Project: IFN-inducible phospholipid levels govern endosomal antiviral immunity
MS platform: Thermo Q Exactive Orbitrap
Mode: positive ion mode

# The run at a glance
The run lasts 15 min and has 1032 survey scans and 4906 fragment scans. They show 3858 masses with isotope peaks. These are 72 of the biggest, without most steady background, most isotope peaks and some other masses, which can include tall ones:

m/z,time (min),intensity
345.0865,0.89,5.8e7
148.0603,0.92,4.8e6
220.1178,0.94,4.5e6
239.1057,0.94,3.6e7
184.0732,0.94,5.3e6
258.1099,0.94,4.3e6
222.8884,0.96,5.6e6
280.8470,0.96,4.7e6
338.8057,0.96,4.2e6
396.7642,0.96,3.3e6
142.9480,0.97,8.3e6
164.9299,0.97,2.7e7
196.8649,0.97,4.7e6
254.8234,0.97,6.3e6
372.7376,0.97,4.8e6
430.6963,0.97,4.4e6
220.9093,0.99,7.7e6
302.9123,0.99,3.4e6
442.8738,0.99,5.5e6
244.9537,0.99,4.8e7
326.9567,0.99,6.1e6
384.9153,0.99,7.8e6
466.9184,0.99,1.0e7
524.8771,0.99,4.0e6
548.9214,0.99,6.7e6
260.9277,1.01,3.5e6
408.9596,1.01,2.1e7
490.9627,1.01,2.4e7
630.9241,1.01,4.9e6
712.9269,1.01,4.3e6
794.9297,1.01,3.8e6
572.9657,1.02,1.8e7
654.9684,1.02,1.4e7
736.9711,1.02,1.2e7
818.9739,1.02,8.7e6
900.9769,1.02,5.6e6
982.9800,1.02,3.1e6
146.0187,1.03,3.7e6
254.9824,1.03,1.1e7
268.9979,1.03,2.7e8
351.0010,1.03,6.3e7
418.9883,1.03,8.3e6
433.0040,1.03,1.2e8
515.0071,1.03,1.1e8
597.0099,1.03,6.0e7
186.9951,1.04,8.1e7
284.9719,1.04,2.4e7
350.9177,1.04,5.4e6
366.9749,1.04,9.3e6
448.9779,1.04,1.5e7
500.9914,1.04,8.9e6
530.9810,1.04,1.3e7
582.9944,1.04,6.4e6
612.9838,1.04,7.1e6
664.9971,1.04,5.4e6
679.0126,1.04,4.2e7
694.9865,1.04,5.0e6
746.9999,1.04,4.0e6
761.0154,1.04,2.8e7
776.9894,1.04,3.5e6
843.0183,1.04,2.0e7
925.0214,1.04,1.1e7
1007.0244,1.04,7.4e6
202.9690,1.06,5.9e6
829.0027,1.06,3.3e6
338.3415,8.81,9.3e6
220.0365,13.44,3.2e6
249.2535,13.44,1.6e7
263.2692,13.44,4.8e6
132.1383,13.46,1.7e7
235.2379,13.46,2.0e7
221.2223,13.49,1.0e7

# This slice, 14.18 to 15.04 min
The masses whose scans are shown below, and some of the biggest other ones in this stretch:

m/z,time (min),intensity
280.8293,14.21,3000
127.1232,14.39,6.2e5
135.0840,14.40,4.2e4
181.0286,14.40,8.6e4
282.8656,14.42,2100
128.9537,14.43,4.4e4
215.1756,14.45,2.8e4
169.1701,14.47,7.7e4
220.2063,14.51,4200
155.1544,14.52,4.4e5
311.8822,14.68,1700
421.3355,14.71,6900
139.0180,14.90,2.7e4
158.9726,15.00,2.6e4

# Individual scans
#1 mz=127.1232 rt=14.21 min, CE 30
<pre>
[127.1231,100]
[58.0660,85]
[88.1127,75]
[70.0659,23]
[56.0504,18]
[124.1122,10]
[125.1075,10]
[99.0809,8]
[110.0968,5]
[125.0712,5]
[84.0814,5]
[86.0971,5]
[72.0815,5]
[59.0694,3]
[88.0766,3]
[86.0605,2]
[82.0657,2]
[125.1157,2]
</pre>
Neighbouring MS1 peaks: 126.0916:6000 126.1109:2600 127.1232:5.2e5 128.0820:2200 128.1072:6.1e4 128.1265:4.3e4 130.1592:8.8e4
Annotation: Likely formula C7H14N2 ([M+H]+, ion C7H15N2+). (p = 0.71).
Peak assignments: 56.0504 C3H6N+ (loss of C4H9N); 58.0660 C3H8N+ (loss of C4H7N); 70.0659 C4H8N+ (loss of C3H7N); 72.0815 C4H10N+ (loss of C3H5N); 84.0814 C5H10N+ (loss of C2H5N); 86.0971 C5H12N+ (loss of C2H3N); 88.1127 C5H14N+ (loss of C2HN); 110.0968 C7H12N+ (loss of NH3); 127.1231 C7H15N2+ precursor

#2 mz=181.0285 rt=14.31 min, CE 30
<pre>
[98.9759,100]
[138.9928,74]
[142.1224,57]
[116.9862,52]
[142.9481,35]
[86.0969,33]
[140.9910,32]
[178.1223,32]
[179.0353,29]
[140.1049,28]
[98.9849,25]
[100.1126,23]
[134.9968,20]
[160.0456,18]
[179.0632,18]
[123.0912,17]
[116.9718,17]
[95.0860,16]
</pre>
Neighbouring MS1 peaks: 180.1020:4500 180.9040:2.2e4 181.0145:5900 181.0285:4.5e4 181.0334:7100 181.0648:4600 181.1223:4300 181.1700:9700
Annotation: No formula scored well. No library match. The spectrum may be mixed.

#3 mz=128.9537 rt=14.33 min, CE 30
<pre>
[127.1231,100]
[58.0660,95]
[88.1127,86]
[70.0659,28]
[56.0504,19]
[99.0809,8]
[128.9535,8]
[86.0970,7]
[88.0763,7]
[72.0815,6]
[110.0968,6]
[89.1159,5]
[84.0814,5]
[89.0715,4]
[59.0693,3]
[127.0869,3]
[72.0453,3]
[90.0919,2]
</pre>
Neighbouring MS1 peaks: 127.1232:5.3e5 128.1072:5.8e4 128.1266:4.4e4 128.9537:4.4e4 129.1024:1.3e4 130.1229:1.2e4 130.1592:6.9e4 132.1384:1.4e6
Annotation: No formula scored well. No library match.

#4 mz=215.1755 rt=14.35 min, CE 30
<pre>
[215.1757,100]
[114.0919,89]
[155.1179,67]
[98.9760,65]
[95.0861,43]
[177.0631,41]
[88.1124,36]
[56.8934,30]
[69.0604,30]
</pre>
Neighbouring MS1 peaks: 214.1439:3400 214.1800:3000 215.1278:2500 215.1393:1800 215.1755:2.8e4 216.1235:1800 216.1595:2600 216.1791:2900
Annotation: Likely formula C11H22N2O2 ([M+H]+, ion C11H23N2O2+). This scan alone may not settle the call. (p = 0.71).
Peak assignments: 88.1124 C5H14N+; 95.0861 C7H11+; 114.0919 C6H12NO+; 155.1179 C8H15N2O+ (loss of C3H8O); 215.1757 C11H23N2O2+ precursor

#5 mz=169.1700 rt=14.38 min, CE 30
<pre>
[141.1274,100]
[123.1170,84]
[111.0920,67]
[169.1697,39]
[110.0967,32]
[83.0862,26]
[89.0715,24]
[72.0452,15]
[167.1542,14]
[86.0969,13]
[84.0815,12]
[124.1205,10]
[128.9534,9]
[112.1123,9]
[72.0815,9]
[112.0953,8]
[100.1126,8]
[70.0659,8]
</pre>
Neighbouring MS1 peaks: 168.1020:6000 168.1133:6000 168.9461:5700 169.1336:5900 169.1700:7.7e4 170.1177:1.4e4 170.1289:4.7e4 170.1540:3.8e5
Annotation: Ion formula probably C10H21N2+. (p = 0.56).
Peak assignments: 70.0659 C4H8N+ (loss of C6H13N); 72.0815 C4H10N+ (loss of C6H11N); 83.0862 C6H11+ (loss of C4H10N2); 84.0815 C5H10N+ (loss of C5H11N); 86.0969 C5H12N+ (loss of C5H9N); 100.1126 C6H14N+ (loss of C4H7N); 110.0967 C7H12N+ (loss of C3H9N); 111.0920 C6H11N2+ (loss of C4H10); 112.1123 C7H14N+ (loss of C3H7N); 123.1170 C9H15+ (loss of CH6N2); 169.1697 C10H21N2+ precursor

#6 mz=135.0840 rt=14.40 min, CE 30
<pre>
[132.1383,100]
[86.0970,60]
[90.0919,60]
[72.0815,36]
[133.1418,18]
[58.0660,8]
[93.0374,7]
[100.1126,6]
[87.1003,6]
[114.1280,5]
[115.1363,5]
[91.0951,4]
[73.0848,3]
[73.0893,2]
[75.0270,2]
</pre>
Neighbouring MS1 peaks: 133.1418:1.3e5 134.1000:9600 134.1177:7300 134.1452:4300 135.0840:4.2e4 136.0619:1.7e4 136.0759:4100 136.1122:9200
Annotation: No formula scored well. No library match.

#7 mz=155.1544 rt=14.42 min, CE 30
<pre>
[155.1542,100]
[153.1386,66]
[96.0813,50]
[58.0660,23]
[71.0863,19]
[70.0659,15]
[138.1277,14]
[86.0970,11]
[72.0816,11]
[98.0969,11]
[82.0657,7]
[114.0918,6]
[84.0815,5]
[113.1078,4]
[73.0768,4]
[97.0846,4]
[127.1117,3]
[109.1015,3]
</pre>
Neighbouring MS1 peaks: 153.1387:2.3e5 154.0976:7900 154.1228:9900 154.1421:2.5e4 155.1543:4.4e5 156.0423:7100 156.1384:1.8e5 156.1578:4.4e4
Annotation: The ion is C9H19N2+. (p = 0.98).
Peak assignments: 58.0660 C3H8N+ (loss of C6H11N); 70.0659 C4H8N+ (loss of C5H11N); 71.0863 C5H11+ (loss of C4H8N2); 72.0816 C4H10N+ (loss of C5H9N); 73.0768 C3H9N2+ (loss of C6H10); 82.0657 C5H8N+ (loss of C4H11N); 84.0815 C5H10N+ (loss of C4H9N); 86.0970 C5H12N+ (loss of C4H7N); 96.0813 C6H10N+ (loss of C3H9N); 98.0969 C6H12N+ (loss of C3H7N); 109.1015 C8H13+ (loss of CH6N2); 113.1078 C6H13N2+ (loss of C3H6); 138.1277 C9H16N+ (loss of NH3); 155.1542 C9H19N2+ precursor

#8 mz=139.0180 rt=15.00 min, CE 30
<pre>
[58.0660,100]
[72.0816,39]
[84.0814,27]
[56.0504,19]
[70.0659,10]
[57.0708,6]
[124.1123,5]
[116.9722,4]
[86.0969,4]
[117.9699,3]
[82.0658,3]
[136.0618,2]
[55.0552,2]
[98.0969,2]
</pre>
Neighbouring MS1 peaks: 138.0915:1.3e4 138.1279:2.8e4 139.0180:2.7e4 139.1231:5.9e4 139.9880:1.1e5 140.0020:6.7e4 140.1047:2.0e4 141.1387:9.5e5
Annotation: No formula scored well. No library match. The spectrum may be mixed.

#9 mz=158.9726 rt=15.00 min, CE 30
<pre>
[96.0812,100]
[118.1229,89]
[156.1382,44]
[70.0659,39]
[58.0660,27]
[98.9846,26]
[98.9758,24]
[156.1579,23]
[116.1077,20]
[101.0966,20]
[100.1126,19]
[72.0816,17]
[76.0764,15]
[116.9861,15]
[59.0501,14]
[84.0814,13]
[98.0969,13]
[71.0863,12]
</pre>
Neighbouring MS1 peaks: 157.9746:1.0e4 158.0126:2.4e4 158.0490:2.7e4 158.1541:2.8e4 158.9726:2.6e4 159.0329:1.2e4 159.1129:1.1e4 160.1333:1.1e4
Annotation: No formula scored well. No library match. The spectrum may be mixed.

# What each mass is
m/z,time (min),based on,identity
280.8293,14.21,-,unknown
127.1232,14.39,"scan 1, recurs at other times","probably C7H14N2 [M+H]+ (perhaps background, or a peak's tail)"
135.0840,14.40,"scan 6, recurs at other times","unknown (perhaps background, or a peak's tail)"
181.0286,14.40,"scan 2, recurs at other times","unknown (perhaps background, or a peak's tail)"
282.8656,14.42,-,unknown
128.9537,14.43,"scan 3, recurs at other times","unknown (perhaps background, or a peak's tail)"
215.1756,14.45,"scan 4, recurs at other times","probably C11H22N2O2 [M+H]+ (perhaps background, or a peak's tail)"
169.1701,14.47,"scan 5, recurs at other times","tentatively C10H21N2+ (perhaps background, or a peak's tail)"
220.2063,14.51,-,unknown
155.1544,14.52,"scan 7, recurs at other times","C9H19N2+ (perhaps background, or a peak's tail)"
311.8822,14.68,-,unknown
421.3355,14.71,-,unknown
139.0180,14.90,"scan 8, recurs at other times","unknown (perhaps background, or a peak's tail)"
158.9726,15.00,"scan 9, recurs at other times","unknown (perhaps background, or a peak's tail)"